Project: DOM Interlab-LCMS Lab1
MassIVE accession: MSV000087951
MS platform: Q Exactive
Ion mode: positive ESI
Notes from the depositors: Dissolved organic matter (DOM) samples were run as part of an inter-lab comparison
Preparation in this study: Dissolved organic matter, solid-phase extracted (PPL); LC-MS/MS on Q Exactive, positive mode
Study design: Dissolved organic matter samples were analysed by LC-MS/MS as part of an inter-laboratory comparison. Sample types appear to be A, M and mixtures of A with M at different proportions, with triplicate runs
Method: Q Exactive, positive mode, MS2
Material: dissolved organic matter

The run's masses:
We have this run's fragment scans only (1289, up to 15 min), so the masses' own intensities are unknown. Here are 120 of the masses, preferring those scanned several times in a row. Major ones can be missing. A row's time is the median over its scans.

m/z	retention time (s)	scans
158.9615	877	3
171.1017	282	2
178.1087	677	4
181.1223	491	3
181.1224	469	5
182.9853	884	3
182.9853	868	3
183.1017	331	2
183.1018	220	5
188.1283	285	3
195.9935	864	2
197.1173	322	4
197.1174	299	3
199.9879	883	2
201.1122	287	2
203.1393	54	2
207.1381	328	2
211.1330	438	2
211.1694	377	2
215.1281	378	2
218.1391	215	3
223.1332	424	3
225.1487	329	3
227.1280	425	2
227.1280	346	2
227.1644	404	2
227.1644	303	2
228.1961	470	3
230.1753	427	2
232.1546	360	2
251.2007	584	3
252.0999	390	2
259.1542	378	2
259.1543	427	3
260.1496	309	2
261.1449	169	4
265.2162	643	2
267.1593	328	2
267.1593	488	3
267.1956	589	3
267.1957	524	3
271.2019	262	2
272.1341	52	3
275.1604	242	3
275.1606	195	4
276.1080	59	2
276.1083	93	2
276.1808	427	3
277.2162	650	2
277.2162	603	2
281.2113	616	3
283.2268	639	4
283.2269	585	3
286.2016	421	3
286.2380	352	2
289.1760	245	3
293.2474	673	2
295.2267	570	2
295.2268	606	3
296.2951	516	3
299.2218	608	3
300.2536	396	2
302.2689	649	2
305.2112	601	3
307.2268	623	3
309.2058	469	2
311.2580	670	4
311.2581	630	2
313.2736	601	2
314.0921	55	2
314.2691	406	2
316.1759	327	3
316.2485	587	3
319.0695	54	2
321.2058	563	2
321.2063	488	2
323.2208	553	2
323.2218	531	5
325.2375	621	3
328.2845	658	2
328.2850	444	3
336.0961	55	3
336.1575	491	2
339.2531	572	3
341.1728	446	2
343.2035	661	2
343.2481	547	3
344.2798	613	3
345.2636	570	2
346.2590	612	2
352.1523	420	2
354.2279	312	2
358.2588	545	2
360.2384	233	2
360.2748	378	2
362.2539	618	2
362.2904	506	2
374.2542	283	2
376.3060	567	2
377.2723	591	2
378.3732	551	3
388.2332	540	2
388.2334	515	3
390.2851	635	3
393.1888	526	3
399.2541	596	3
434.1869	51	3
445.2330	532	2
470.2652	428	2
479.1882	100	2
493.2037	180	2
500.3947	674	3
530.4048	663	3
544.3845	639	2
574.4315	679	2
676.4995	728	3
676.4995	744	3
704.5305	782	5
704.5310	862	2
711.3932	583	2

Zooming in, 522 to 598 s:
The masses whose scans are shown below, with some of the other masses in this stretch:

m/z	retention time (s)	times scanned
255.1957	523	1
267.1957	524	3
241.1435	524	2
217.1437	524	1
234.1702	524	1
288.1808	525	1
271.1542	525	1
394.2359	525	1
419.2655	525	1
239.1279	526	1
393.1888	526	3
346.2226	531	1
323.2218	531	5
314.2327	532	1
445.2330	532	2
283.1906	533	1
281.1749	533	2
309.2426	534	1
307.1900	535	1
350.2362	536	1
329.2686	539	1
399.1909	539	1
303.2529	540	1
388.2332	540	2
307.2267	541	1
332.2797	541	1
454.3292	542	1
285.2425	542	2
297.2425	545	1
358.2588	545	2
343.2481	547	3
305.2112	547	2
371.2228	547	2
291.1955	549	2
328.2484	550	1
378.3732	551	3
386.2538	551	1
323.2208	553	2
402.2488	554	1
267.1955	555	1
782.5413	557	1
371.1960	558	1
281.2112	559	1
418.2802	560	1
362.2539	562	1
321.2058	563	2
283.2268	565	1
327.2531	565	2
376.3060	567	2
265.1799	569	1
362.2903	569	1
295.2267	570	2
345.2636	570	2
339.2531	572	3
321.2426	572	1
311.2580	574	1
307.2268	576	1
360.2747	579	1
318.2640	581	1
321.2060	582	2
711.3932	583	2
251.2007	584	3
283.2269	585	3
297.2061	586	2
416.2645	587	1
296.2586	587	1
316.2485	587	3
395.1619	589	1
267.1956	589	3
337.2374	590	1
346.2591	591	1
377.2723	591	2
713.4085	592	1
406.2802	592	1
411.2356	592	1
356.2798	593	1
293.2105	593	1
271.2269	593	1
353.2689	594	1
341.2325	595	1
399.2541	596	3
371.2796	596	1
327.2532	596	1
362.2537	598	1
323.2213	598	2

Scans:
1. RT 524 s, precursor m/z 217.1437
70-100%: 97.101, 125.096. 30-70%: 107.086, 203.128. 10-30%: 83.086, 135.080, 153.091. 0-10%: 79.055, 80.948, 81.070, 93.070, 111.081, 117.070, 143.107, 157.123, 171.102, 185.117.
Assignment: [M+H]+ of C11H20O4, probably Dimethyl azelate, COC(=O)CCCCCCCC(=O)OC. Estimated probability 0.71.
Chance of each structure for C11H20O4 [M+H]+:
Dimethyl azelate, COC(=O)CCCCCCCC(=O)OC 0.71
10-Methoxy-10-oxodecanoic acid, COC(=O)CCCCCCCCC(=O)O 0.04
something else 0.25
Fragment ions:
79.055 C6H7+
81.070 C6H9+ (C5H12O4 lost)
83.086 C6H11+ (C5H10O4 lost)
93.070 C7H9+
97.101 C7H13+ (C4H8O4 lost)
107.086 C8H11+
125.096 C8H13O+ (C3H8O3 lost)
135.080 C9H11O+
153.091 C9H13O2+
157.123 C9H17O2+ (C2H4O2 lost)
171.102 C9H15O3+ (C2H6O lost)
185.117 C10H17O3+ (CH4O lost)
203.128 C10H19O4+ (CH2 lost)

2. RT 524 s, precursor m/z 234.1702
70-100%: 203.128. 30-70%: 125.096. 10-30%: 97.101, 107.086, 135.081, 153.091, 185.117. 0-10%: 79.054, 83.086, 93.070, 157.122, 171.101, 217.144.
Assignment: Appears at about the same time as scan 1, and together they fit one molecule, C11H20O4, as [M+H]+ there and [M+NH4]+ here. That would make the ion C11H24NO4+.
Fragment ions:
83.086 C6H11+ (C5H13NO4 lost)
97.101 C7H13+ (C4H11NO4 lost)
107.086 C8H11+
125.096 C8H13O+
135.081 C9H11O+
153.091 C9H13O2+
157.122 C9H17O2+ (C2H7NO2 lost)
185.117 C10H17O3+
203.128 C10H19O4+ (CH5N lost)
217.144 C11H21O4+ (NH3 lost)

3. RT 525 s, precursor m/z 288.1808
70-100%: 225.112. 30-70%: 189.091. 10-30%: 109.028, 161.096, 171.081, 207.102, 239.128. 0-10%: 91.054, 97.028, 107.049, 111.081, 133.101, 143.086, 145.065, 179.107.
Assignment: Likely formula C14H22O5 ([M+NH4]+, ion C14H26NO5+). Estimated probability 0.98.
Fragment ions:
107.049 C7H7O+
109.028 C6H5O2+
111.081 C7H11O+ (C7H15NO4 lost)
133.101 C10H13+
161.096 C11H13O+
171.081 C12H11O+
179.107 C11H15O2+
189.091 C12H13O2+
207.102 C12H15O3+
225.112 C12H17O4+
239.128 C13H19O4+

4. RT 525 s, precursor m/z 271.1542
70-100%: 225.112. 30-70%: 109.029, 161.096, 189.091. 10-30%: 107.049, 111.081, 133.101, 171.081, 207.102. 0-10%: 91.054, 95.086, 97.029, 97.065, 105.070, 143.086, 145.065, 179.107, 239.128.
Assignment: Appears at about the same time as scan 3, and together they fit one molecule, C14H22O5, as [M+NH4]+ there and [M+H]+ here. That would make the ion C14H23O5+.
Fragment ions:
91.054 C7H7+ (C7H16O5 lost)
95.086 C7H11+ (C7H12O5 lost)
97.029 C5H5O2+ (C9H18O3 lost)
97.065 C6H9O+ (C8H14O4 lost)
107.049 C7H7O+ (C7H16O4 lost)
109.029 C6H5O2+ (C8H18O3 lost)
111.081 C7H11O+ (C7H12O4 lost)
133.101 C10H13+ (C4H10O5 lost)
143.086 C11H11+
145.065 C10H9O+
161.096 C11H13O+
171.081 C12H11O+
179.107 C11H15O2+ (C3H8O3 lost)
189.091 C12H13O2+
207.102 C12H15O3+
225.112 C12H17O4+ (C2H6O lost)
239.128 C13H19O4+ (CH4O lost)

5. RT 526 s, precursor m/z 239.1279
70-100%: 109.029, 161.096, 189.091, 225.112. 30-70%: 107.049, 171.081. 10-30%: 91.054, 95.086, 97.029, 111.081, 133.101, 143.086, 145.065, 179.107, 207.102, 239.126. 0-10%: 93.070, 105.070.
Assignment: Likely formula C13H18O4 ([M+H]+, ion C13H19O4+). Estimated probability 0.96.
Fragment ions:
91.054 C7H7+ (C6H12O4 lost)
93.070 C7H9+ (C6H10O4 lost)
95.086 C7H11+ (C6H8O4 lost)
97.029 C5H5O2+ (C8H14O2 lost)
105.070 C8H9+ (C5H10O4 lost)
107.049 C7H7O+ (C6H12O3 lost)
109.029 C6H5O2+ (C7H14O2 lost)
111.081 C7H11O+ (C6H8O3 lost)
133.101 C10H13+ (C3H6O4 lost)
143.086 C11H11+
145.065 C10H9O+
161.096 C11H13O+ (C2H6O3 lost)
171.081 C12H11O+
179.107 C11H15O2+ (C2H4O2 lost)
189.091 C12H13O2+
207.102 C12H15O3+ (CH4O lost)
225.112 C12H17O4+ (CH2 lost)
239.126 C13H19O4+ (precursor)

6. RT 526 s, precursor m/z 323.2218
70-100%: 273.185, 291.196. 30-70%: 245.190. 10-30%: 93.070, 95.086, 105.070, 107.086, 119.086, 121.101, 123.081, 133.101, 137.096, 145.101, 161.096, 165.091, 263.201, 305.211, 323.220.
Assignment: Composition C19H31O4+; not identified further. Estimated probability 1.00.
Fragment ions:
93.070 C7H9+
95.086 C7H11+
105.070 C8H9+
107.086 C8H11+
119.086 C9H11+
123.081 C8H11O+
133.101 C10H13+ (C9H18O4 lost)
137.096 C9H13O+ (C10H18O3 lost)
145.101 C11H13+ (C8H18O4 lost)
161.096 C11H13O+ (C8H18O3 lost)
165.091 C10H13O2+ (C9H18O2 lost)
245.190 C17H25O+ (C2H6O3 lost)
263.201 C17H27O2+ (C2H4O2 lost)
273.185 C18H25O2+
291.196 C18H27O3+ (CH4O lost)
305.211 C19H29O3+ (H2O lost)
323.220 C19H31O4+ (precursor)

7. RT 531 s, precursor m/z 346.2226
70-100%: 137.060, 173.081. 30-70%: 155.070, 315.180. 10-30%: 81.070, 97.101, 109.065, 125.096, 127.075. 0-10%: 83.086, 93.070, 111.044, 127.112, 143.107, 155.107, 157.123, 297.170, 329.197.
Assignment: Likely formula C17H28O6 ([M+NH4]+, ion C17H32NO6+). Estimated probability 0.95.
Fragment ions:
81.070 C6H9+
97.101 C7H13+
109.065 C7H9O+
111.044 C6H7O2+
125.096 C8H13O+
127.075 C7H11O2+
137.060 C8H9O2+
155.070 C8H11O3+ (C9H21NO3 lost)
157.123 C9H17O2+ (C8H15NO4 lost)
173.081 C8H13O4+ (C9H19NO2 lost)
297.170 C16H25O5+
315.180 C16H27O6+ (CH5N lost)
329.197 C17H29O6+ (NH3 lost)

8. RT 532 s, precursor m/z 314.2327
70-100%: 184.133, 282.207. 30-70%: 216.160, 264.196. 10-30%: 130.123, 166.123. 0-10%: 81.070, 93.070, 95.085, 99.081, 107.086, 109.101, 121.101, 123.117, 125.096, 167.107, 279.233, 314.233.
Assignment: Composition C17H32NO4+; not identified further. Estimated probability 0.98.
Fragment ions:
81.070 C6H9+
93.070 C7H9+
95.085 C7H11+
109.101 C8H13+
125.096 C8H13O+ (C9H19NO3 lost)
130.123 C7H16NO+ (C10H16O3 lost)
166.123 C10H16NO+ (C7H16O3 lost)
167.107 C10H15O2+ (C7H17NO2 lost)
184.133 C10H18NO2+ (C7H14O2 lost)
216.160 C11H22NO3+ (C6H10O lost)
264.196 C16H26NO2+
282.207 C16H28NO3+ (CH4O lost)
314.233 C17H32NO4+ (precursor)

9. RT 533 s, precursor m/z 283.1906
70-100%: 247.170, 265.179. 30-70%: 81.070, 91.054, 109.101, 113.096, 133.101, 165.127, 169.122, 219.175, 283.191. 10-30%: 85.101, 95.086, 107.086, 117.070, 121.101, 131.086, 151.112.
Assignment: Likely formula C16H26O4 ([M+H]+, ion C16H27O4+). Estimated probability 0.83.
Fragment ions:
81.070 C6H9+
85.101 C6H13+ (C10H14O4 lost)
91.054 C7H7+ (C9H20O4 lost)
95.086 C7H11+ (C9H16O4 lost)
107.086 C8H11+ (C8H16O4 lost)
109.101 C8H13+ (C8H14O4 lost)
113.096 C7H13O+ (C9H14O3 lost)
117.070 C9H9+
131.086 C10H11+
133.101 C10H13+ (C6H14O4 lost)
151.112 C10H15O+ (C6H12O3 lost)
165.127 C11H17O+ (C5H10O3 lost)
169.122 C10H17O2+ (C6H10O2 lost)
219.175 C15H23O+ (CH2O2 + H2O lost)
247.170 C16H23O2+ (2 H2O lost)
265.179 C16H25O3+ (H2O lost)
283.191 C16H27O4+ (precursor)

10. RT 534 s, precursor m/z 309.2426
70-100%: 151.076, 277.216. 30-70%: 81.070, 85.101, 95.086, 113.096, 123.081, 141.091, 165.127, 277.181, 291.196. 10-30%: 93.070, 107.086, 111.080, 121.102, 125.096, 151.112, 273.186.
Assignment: Composition C19H33O3+; not identified further. Estimated probability 1.00.
Fragment ions:
81.070 C6H9+
85.101 C6H13+
93.070 C7H9+
95.086 C7H11+
107.086 C8H11+
111.080 C7H11O+ (C12H22O2 lost)
113.096 C7H13O+ (C12H20O2 lost)
123.081 C8H11O+ (C11H22O2 lost)
125.096 C8H13O+ (C11H20O2 lost)
141.091 C8H13O2+ (C11H20O lost)
151.076 C9H11O2+ (C10H22O lost)
151.112 C10H15O+ (C9H18O2 lost)
165.127 C11H17O+ (C8H16O2 lost)
277.216 C18H29O2+ (CH4O lost)

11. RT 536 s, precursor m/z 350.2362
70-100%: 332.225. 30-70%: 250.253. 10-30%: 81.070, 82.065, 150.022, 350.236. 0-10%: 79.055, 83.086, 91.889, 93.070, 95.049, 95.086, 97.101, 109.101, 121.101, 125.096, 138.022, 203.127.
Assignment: Likely formula C17H35NO4S ([M+H]+, ion C17H36NO4S+). Estimated probability 0.87.
Fragment ions:
79.055 C6H7+
81.070 C6H9+
82.065 C5H8N+
83.086 C6H11+
93.070 C7H9+
95.049 C6H7O+
95.086 C7H11+
97.101 C7H13+
109.101 C8H13+
125.096 C8H13O+
138.022 C3H8NO3S+
150.022 C4H8NO3S+
250.253 C17H32N+
332.225 C17H34NO3S+ (H2O lost)
350.236 C17H36NO4S+ (precursor)

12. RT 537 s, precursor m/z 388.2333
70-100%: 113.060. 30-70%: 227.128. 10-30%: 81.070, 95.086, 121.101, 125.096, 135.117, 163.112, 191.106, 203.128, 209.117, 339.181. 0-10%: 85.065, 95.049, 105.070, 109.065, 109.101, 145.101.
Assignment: Likely formula C19H30O7 ([M+NH4]+, ion C19H34NO7+). Estimated probability 0.98.
Fragment ions:
81.070 C6H9+
85.065 C5H9O+
95.049 C6H7O+
95.086 C7H11+
105.070 C8H9+
109.065 C7H9O+
109.101 C8H13+
113.060 C6H9O2+
125.096 C8H13O+
135.117 C10H15+
145.101 C11H13+
163.112 C11H15O+
191.106 C12H15O2+
203.128 C10H19O4+ (C9H15NO3 lost)
209.117 C12H17O3+ (C7H17NO4 lost)
227.128 C12H19O4+ (C7H15NO3 lost)
339.181 C18H27O6+

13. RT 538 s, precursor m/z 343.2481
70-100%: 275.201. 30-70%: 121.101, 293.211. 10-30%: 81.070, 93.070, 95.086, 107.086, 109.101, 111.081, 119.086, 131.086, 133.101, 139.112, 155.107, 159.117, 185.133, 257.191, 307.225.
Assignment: Likely formula C19H34O5 ([M+H]+, ion C19H35O5+). Estimated probability 0.84.
Fragment ions:
81.070 C6H9+
93.070 C7H9+
95.086 C7H11+
107.086 C8H11+
109.101 C8H13+
111.081 C7H11O+
119.086 C9H11+
131.086 C10H11+
133.101 C10H13+
139.112 C9H15O+
155.107 C9H15O2+ (C10H20O3 lost)
159.117 C12H15+
185.133 C14H17+
257.191 C18H25O+
275.201 C18H27O2+
293.211 C18H29O3+

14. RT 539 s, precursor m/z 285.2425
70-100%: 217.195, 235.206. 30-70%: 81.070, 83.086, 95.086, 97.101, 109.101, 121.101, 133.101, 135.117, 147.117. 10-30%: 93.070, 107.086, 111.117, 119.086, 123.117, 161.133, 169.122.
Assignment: Composition C17H33O3+; not identified further. Estimated probability 1.00.
Fragment ions:
81.070 C6H9+
83.086 C6H11+
93.070 C7H9+
95.086 C7H11+ (C10H22O3 lost)
97.101 C7H13+ (C10H20O3 lost)
107.086 C8H11+
109.101 C8H13+ (C9H20O3 lost)
111.117 C8H15+ (C9H18O3 lost)
119.086 C9H11+
123.117 C9H15+ (C8H18O3 lost)
133.101 C10H13+
135.117 C10H15+
147.117 C11H15+
169.122 C10H17O2+ (C7H16O lost)
217.195 C16H25+
235.206 C16H27O+

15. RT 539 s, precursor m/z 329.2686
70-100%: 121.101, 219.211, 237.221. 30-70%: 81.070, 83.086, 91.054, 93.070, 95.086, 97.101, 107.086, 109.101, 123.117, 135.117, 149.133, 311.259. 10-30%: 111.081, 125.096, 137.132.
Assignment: Composition C19H37O4+; not identified further. Estimated probability 1.00. Class: Glycerolipids.
Fragment ions:
81.070 C6H9+
83.086 C6H11+
91.054 C7H7+
93.070 C7H9+
95.086 C7H11+
97.101 C7H13+
107.086 C8H11+
109.101 C8H13+
111.081 C7H11O+
123.117 C9H15+
125.096 C8H13O+
135.117 C10H15+
137.132 C10H17+ (C9H20O4 lost)
149.133 C11H17+
219.211 C16H27+
237.221 C16H29O+ (C3H8O3 lost)
311.259 C19H35O3+ (H2O lost)

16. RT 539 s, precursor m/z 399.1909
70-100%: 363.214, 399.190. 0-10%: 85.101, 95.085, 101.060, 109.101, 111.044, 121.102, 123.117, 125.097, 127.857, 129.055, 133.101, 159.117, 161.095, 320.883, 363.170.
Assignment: Likely formula C19H33ClO5 ([M+Na]+, ion C19H33ClNaO5+). Estimated probability 0.91.
Fragment ions:
95.085 C7H11+
101.060 C5H9O2+
111.044 C6H7O2+
125.097 C8H13O+
129.055 C6H9O3+
133.101 C10H13+
363.214 C19H32NaO5+ (HCl lost)
399.190 C19H33ClNaO5+ (precursor)

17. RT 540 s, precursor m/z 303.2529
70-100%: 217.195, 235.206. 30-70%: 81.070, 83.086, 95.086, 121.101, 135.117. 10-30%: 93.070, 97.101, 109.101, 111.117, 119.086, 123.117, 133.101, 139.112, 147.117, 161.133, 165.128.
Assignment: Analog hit: Nephrosteranic acid | CCCCCCCCCCCC1OC(=O)C(C)C1C(=O)O | [M+H]+ | delta +4.0313 | +H4. That gives C17H34O4 ([M+H]+). The formula is firmer than the structure.
Fragment ions:
81.070 C6H9+
83.086 C6H11+
93.070 C7H9+
95.086 C7H11+
97.101 C7H13+
109.101 C8H13+
111.117 C8H15+ (C9H20O4 lost)
119.086 C9H11+
123.117 C9H15+
133.101 C10H13+
135.117 C10H15+
147.117 C11H15+
161.133 C12H17+
217.195 C16H25+
235.206 C16H27O+

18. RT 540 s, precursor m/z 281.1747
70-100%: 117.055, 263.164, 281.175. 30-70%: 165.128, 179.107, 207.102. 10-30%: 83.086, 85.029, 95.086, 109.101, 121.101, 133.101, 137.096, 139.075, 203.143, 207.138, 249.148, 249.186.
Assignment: Composition C16H25O4+; not identified further. Estimated probability 1.00.
Fragment ions:
83.086 C6H11+ (C10H14O4 lost)
85.029 C4H5O2+ (C12H20O2 lost)
95.086 C7H11+ (C9H14O4 lost)
109.101 C8H13+ (C8H12O4 lost)
117.055 C5H9O3+ (C11H16O lost)
133.101 C10H13+ (C6H12O4 lost)
137.096 C9H13O+ (C7H12O3 lost)
139.075 C8H11O2+ (C8H14O2 lost)
165.128 C11H17O+ (C5H8O3 lost)
179.107 C11H15O2+ (C5H10O2 lost)
203.143 C14H19O+ (C2H6O3 lost)
207.102 C12H15O3+ (C4H10O lost)
207.138 C13H19O2+ (C3H6O2 lost)
249.148 C15H21O3+ (CH4O lost)
263.164 C16H23O3+ (H2O lost)
281.175 C16H25O4+ (precursor)

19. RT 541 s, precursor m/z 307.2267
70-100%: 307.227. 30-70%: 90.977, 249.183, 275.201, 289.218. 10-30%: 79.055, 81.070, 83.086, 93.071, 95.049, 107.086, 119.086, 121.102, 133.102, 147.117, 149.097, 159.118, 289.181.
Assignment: Composition C19H31O3+; not identified further. Estimated probability 1.00.
Fragment ions:
79.055 C6H7+
81.070 C6H9+
83.086 C6H11+
93.071 C7H9+
95.049 C6H7O+
107.086 C8H11+
119.086 C9H11+ (C10H20O3 lost)
133.102 C10H13+ (C9H18O3 lost)
147.117 C11H15+ (C8H16O3 lost)
149.097 C10H13O+ (C9H18O2 lost)
159.118 C12H15+ (C7H16O3 lost)
275.201 C18H27O2+ (CH4O lost)
307.227 C19H31O3+ (precursor)

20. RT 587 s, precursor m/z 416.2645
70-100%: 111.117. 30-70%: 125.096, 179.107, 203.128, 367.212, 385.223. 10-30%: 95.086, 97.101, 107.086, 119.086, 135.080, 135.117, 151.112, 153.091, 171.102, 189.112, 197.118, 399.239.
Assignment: Likely formula C21H34O7 ([M+NH4]+, ion C21H38NO7+). Estimated probability 0.80.
Fragment ions:
95.086 C7H11+
97.101 C7H13+
107.086 C8H11+
111.117 C8H15+
119.086 C9H11+
125.096 C8H13O+
135.080 C9H11O+
135.117 C10H15+
151.112 C10H15O+
153.091 C9H13O2+
171.102 C9H15O3+
179.107 C11H15O2+
189.112 C9H17O4+
197.118 C11H17O3+
203.128 C10H19O4+
367.212 C20H31O6+
385.223 C20H33O7+ (CH5N lost)
399.239 C21H35O7+ (NH3 lost)

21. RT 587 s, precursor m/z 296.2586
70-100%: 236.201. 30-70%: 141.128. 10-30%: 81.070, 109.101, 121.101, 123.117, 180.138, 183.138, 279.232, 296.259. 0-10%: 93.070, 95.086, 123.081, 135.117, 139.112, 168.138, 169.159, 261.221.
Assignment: Composition C18H34NO2+; not identified further. Estimated probability 0.98.
Fragment ions:
81.070 C6H9+
93.070 C7H9+
95.086 C7H11+
109.101 C8H13+ (C10H21NO2 lost)
123.081 C8H11O+ (C10H23NO lost)
123.117 C9H15+ (C9H19NO2 lost)
135.117 C10H15+ (C8H19NO2 lost)
139.112 C9H15O+ (C9H19NO lost)
141.128 C9H17O+ (C9H17NO lost)
168.138 C10H18NO+ (C8H16O lost)
169.159 C11H21O+ (C7H13NO lost)
180.138 C11H18NO+ (C7H16O lost)
183.138 C11H19O2+ (C7H15N lost)
236.201 C15H26NO+ (C3H8O lost)
261.221 C18H29O+ (H2O + NH3 lost)
279.232 C18H31O2+ (NH3 lost)
296.259 C18H34NO2+ (precursor)

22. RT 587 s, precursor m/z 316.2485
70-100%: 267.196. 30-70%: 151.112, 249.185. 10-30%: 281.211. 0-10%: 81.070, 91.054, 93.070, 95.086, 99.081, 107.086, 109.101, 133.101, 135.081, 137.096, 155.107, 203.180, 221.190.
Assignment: Composition C17H34NO4+; not identified further. Estimated probability 1.00.
Fragment ions:
99.081 C6H11O+
133.101 C10H13+
137.096 C9H13O+
151.112 C10H15O+
203.180 C15H23+
221.190 C15H25O+
249.185 C16H25O2+
267.196 C16H27O3+
281.211 C17H29O3+ (H2O + NH3 lost)

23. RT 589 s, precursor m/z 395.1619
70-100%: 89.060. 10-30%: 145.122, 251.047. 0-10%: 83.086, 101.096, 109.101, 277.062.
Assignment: Likely formula C20H27O6P ([M+H]+, ion C20H28O6P+). Estimated probability 0.95.
Chance of each structure for C20H27O6P [M+H]+:
CCCCOCCOCCOP(=O)(Oc1ccccc1)Oc1ccccc1 (in silico) 0.20
something else 0.80
Fragment ions:
89.060 C4H9O2+
101.096 C6H13O+
145.122 C8H17O2+
251.047 C12H12O4P+ (C8H16O2 lost)

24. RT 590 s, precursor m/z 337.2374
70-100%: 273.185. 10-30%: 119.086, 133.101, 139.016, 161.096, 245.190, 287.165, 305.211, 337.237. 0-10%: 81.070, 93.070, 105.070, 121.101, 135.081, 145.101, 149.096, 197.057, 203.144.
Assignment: Likely formula C20H32O4 ([M+H]+, ion C20H33O4+). Estimated probability 0.95.
Fragment ions:
81.070 C6H9+
93.070 C7H9+
105.070 C8H9+
119.086 C9H11+
133.101 C10H13+
135.081 C9H11O+
145.101 C11H13+ (C9H20O4 lost)
149.096 C10H13O+ (C10H20O3 lost)
161.096 C11H13O+ (C9H20O3 lost)
203.144 C14H19O+ (C6H14O3 lost)
245.190 C17H25O+ (C3H8O3 lost)
273.185 C18H25O2+
305.211 C19H29O3+ (CH4O lost)
337.237 C20H33O4+ (precursor)

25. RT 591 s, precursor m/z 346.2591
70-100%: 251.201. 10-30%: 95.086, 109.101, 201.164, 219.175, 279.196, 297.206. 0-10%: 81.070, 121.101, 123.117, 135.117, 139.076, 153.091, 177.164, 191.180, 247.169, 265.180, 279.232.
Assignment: Composition C18H36NO5+; not identified further. Estimated probability 1.00.
Fragment ions:
81.070 C6H9+
95.086 C7H11+
109.101 C8H13+
135.117 C10H15+
139.076 C8H11O2+
153.091 C9H13O2+
201.164 C15H21+
219.175 C15H23O+
247.169 C16H23O2+
251.201 C16H27O2+
265.180 C16H25O3+
279.196 C17H27O3+
297.206 C17H29O4+

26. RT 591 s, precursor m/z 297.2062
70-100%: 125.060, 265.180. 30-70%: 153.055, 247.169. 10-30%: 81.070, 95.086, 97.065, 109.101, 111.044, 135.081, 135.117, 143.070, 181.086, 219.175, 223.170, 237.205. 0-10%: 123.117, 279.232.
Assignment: Composition C17H29O4+; not identified further. Estimated probability 0.97.
Fragment ions:
81.070 C6H9+
95.086 C7H11+
97.065 C6H9O+
109.101 C8H13+ (C9H16O4 lost)
111.044 C6H7O2+ (C11H22O2 lost)
123.117 C9H15+ (C8H14O4 lost)
125.060 C7H9O2+ (C10H20O2 lost)
135.081 C9H11O+ (C8H18O3 lost)
135.117 C10H15+ (C7H14O4 lost)
143.070 C7H11O3+ (C10H18O lost)
153.055 C8H9O3+ (C9H20O lost)
181.086 C10H13O3+ (C7H16O lost)
219.175 C15H23O+ (C2H6O3 lost)
223.170 C14H23O2+ (C3H6O2 lost)
247.169 C16H23O2+
265.180 C16H25O3+ (CH4O lost)

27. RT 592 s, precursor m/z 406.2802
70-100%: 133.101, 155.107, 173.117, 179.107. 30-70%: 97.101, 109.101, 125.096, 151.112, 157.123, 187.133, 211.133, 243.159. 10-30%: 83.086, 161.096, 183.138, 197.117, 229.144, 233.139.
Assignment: Likely formula C20H36O7 ([M+NH4]+, ion C20H40NO7+). Estimated probability 0.96.
Fragment ions:
83.086 C6H11+
97.101 C7H13+
109.101 C8H13+
125.096 C8H13O+
133.101 C10H13+
151.112 C10H15O+
155.107 C9H15O2+
157.123 C9H17O2+
161.096 C11H13O+
173.117 C9H17O3+
179.107 C11H15O2+
183.138 C11H19O2+
187.133 C10H19O3+
197.117 C11H17O3+
211.133 C12H19O3+
229.144 C12H21O4+ (C8H19NO3 lost)
233.139 C11H21O5+ (C9H19NO2 lost)
243.159 C13H23O4+ (C7H17NO3 lost)

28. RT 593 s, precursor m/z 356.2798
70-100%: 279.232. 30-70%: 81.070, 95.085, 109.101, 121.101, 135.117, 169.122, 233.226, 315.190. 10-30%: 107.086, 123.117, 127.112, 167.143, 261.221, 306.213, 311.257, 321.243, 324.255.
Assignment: Composition C20H38NO4+; not identified further. Estimated probability 1.00.
Fragment ions:
81.070 C6H9+
95.085 C7H11+
107.086 C8H11+
109.101 C8H13+
123.117 C9H15+
127.112 C8H15O+
135.117 C10H15+
167.143 C11H19O+ (C9H19NO3 lost)
169.122 C10H17O2+ (C10H21NO2 lost)
233.226 C17H29+ (C3H9NO4 lost)
261.221 C18H29O+
279.232 C18H31O2+ (C2H7NO2 lost)
311.257 C19H35O3+ (CH3NO lost)
321.243 C20H33O3+ (H2O + NH3 lost)
324.255 C19H34NO3+ (CH4O lost)

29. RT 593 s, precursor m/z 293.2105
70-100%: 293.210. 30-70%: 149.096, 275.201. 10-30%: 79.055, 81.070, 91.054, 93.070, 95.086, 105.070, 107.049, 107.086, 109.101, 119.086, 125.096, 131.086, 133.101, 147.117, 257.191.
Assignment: C18H32O5, seen as [M+H-2H2O]+: FA 18:2;O3.
Fragment ions:
79.055 C6H7+
81.070 C6H9+
91.054 C7H7+
93.070 C7H9+
95.086 C7H11+ (C11H18O3 lost)
105.070 C8H9+ (C10H20O3 lost)
107.049 C7H7O+ (C11H22O2 lost)
107.086 C8H11+ (C10H18O3 lost)
109.101 C8H13+ (C10H16O3 lost)
119.086 C9H11+ (C9H18O3 lost)
125.096 C8H13O+ (C10H16O2 lost)
131.086 C10H11+ (C8H18O3 lost)
133.101 C10H13+ (C8H16O3 lost)
147.117 C11H15+ (C7H14O3 lost)
149.096 C10H13O+ (C8H16O2 lost)
257.191 C18H25O+ (2 H2O lost)
275.201 C18H27O2+ (H2O lost)
293.210 C18H29O3+ (precursor)

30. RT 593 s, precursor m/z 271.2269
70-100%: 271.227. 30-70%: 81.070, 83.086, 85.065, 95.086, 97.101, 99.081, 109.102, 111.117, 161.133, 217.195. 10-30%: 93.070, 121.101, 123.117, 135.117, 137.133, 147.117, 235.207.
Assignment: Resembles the [M+H]+ spectrum of 12-Hydroxy lauric acid (O=C(O)CCCCCCCCCCCO, m/z 217.1798); the precursor differs by +C4H6. So [M+H]+ of C16H30O3. The formula is firmer than the structure.
Fragment ions:
81.070 C6H9+ (C10H22O3 lost)
83.086 C6H11+ (C10H20O3 lost)
85.065 C5H9O+ (C11H22O2 lost)
93.070 C7H9+
95.086 C7H11+ (C9H20O3 lost)
97.101 C7H13+ (C9H18O3 lost)
99.081 C6H11O+ (C10H20O2 lost)
109.102 C8H13+ (C8H18O3 lost)
111.117 C8H15+ (C8H16O3 lost)
123.117 C9H15+ (C7H16O3 lost)
135.117 C10H15+
137.133 C10H17+ (C6H14O3 lost)
147.117 C11H15+
217.195 C16H25+ (3 H2O lost)
271.227 C16H31O3+ (precursor)

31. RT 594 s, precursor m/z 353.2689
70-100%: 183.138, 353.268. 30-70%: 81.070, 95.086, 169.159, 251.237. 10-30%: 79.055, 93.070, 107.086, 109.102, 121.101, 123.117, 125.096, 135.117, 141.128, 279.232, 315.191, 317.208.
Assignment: Composition C21H37O4+; not identified further. Estimated probability 1.00.
Fragment ions:
79.055 C6H7+
81.070 C6H9+
93.070 C7H9+
95.086 C7H11+
107.086 C8H11+
109.102 C8H13+
123.117 C9H15+
125.096 C8H13O+
135.117 C10H15+
141.128 C9H17O+
169.159 C11H21O+ (C10H16O3 lost)
183.138 C11H19O2+ (C10H18O2 lost)
251.237 C17H31O+ (C4H6O3 lost)
279.232 C18H31O2+ (C3H6O2 lost)
353.268 C21H37O4+ (precursor)

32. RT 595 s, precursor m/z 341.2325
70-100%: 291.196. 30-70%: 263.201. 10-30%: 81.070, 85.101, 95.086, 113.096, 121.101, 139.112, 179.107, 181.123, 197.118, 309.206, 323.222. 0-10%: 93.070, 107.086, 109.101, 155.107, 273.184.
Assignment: Composition C19H33O5+; not identified further. Estimated probability 0.99.
Fragment ions:
81.070 C6H9+
85.101 C6H13+
93.070 C7H9+
95.086 C7H11+
107.086 C8H11+
109.101 C8H13+
113.096 C7H13O+
139.112 C9H15O+
155.107 C9H15O2+ (C10H18O3 lost)
179.107 C11H15O2+ (C8H18O3 lost)
181.123 C11H17O2+ (C8H16O3 lost)
197.118 C11H17O3+ (C8H16O2 lost)
263.201 C17H27O2+ (C2H6O3 lost)
273.184 C18H25O2+
291.196 C18H27O3+
309.206 C18H29O4+ (CH4O lost)
323.222 C19H31O4+ (H2O lost)

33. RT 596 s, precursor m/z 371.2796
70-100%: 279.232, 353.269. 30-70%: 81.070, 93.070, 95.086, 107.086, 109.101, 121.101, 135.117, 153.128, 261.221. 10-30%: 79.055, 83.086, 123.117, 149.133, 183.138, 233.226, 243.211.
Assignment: Tentatively the lipid MG 18:2;O (C21H38O5, [M+H]+). Estimated probability 0.68.
Fragment ions:
79.055 C6H7+
81.070 C6H9+
83.086 C6H11+
93.070 C7H9+
95.086 C7H11+
107.086 C8H11+
109.101 C8H13+
123.117 C9H15+
135.117 C10H15+
149.133 C11H17+
153.128 C10H17O+
183.138 C11H19O2+ (C10H20O3 lost)
233.226 C17H29+ (C4H10O5 lost)
243.211 C18H27+
261.221 C18H29O+
279.232 C18H31O2+ (C3H8O3 lost)
353.269 C21H37O4+ (H2O lost)

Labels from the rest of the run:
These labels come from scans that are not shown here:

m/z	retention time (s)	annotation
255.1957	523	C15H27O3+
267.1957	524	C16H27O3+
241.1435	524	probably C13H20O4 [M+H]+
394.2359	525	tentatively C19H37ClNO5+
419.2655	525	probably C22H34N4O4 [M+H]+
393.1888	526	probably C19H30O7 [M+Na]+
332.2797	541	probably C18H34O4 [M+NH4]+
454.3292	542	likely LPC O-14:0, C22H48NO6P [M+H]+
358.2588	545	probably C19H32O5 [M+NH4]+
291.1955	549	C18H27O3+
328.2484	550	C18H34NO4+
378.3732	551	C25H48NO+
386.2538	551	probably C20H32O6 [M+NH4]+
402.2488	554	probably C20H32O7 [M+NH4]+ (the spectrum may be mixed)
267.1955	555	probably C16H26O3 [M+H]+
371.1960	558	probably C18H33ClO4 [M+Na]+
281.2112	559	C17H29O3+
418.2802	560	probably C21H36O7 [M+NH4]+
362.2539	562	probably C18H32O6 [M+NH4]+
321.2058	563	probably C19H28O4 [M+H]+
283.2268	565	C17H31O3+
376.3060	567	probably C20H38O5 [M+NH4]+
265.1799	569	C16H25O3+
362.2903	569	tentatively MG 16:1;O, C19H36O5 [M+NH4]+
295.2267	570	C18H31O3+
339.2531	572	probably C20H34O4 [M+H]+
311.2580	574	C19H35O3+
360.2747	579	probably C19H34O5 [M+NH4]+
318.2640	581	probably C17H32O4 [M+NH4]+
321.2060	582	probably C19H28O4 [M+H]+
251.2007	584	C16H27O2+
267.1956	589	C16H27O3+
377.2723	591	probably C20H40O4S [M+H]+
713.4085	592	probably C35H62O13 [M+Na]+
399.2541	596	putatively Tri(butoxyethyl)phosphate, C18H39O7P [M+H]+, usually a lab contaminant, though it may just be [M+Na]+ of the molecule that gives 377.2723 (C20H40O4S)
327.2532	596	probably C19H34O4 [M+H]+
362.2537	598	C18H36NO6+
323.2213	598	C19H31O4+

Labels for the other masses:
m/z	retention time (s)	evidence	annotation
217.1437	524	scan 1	likely Dimethyl azelate, C11H20O4 [M+H]+
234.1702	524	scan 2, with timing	probably [M+NH4]+ of the molecule that gives 217.1437 (likely Dimethyl azelate)
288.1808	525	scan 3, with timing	probably [M+NH4]+ of the molecule that gives 271.1542 (C14H22O5)
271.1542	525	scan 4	probably C14H22O5 [M+H]+
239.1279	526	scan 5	probably C13H18O4 [M+H]+
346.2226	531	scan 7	probably C17H28O6 [M+NH4]+
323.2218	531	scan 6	C19H31O4+
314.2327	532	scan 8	C17H32NO4+
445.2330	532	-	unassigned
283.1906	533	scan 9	probably C16H26O4 [M+H]+
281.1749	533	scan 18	C16H25O4+
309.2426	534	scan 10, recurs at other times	C19H33O3+ (perhaps background, or a peak's tail)
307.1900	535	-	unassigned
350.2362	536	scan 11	probably C17H35NO4S [M+H]+
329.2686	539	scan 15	C19H37O4+
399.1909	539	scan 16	probably C19H33ClO5 [M+Na]+
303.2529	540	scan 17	probably C17H34O4 [M+H]+
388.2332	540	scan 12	probably C19H30O7 [M+NH4]+
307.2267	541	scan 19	C19H31O3+
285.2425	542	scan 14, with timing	probably [M+H-H2O]+ of the molecule that gives 303.2529 (C17H34O4)
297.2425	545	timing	probably [M+H-H2O]+ of the molecule that gives 332.2797 (C18H34O4)
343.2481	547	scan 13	probably C19H34O5 [M+H]+
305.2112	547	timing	probably [M+H-2H2O]+ of the molecule that gives 358.2588 (C19H32O5)
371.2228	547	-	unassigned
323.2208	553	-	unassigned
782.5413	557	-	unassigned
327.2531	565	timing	probably [M+H-H2O]+ of the molecule that gives 362.2903 (tentatively MG 16:1;O)
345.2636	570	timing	probably [M+H]+ of the molecule that gives 362.2903 (tentatively MG 16:1;O)
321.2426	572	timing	probably [M+H-H2O]+ of the molecule that gives 339.2531 (C20H34O4)
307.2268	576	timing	probably [M+H-2H2O]+ of the molecule that gives 360.2747 (C19H34O5)
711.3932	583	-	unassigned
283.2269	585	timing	probably [M+H-H2O]+ of the molecule that gives 318.2640 (C17H32O4)
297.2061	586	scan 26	C17H29O4+
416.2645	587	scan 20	probably C21H34O7 [M+NH4]+
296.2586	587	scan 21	C18H34NO2+
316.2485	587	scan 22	C17H34NO4+
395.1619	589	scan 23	probably C20H27O6P [M+H]+
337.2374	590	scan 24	probably C20H32O4 [M+H]+
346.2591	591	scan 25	C18H36NO5+
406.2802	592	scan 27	probably C20H36O7 [M+NH4]+
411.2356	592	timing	probably [M+Na]+ of the molecule that gives 406.2802 (C20H36O7)
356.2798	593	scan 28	C20H38NO4+
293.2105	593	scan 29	putatively FA 18:2;O3, C18H32O5 [M+H-2H2O]+
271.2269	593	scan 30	probably C16H30O3 [M+H]+
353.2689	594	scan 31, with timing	probably [M+H-H2O]+ of the molecule that gives 371.2796 (tentatively MG 18:2;O)
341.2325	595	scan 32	C19H33O5+
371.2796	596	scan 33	tentatively MG 18:2;O, C21H38O5 [M+H]+

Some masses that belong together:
- At 524 s, 2 masses probably come from one molecule, likely Dimethyl azelate (C11H20O4): 217.1437 [M+H]+ and 234.1702 [M+NH4]+.
- At 525 s, 2 masses probably come from one molecule, C14H22O5: 271.1542 [M+H]+ and 288.1808 [M+NH4]+.
- At 540 s, 2 masses probably come from one molecule, C17H34O4: 303.2529 [M+H]+ and 285.2425 [M+H-H2O]+.
- At 541 s, 2 masses probably come from one molecule, C18H34O4: 332.2797 [M+NH4]+ and 297.2425 [M+H-H2O]+.
- At 545 s, 2 masses probably come from one molecule, C19H32O5: 358.2588 [M+NH4]+ and 305.2112 [M+H-2H2O]+.
- At 569 s, 3 masses probably come from one molecule, tentatively MG 16:1;O (C19H36O5): 362.2903 [M+NH4]+, 345.2636 [M+H]+ and 327.2531 [M+H-H2O]+.
- At 572 s, 2 masses probably come from one molecule, C20H34O4: 339.2531 [M+H]+ and 321.2426 [M+H-H2O]+.
- At 579 s, 2 masses probably come from one molecule, C19H34O5: 360.2747 [M+NH4]+ and 307.2268 [M+H-2H2O]+.
- At 581 s, 2 masses probably come from one molecule, C17H32O4: 318.2640 [M+NH4]+ and 283.2269 [M+H-H2O]+.
- At 592 s, 2 masses probably come from one molecule, C20H36O7: 406.2802 [M+NH4]+ and 411.2356 [M+Na]+.
- At 596 s, 2 masses probably come from one molecule, tentatively MG 18:2;O (C21H38O5): 371.2796 [M+H]+ and 353.2689 [M+H-H2O]+.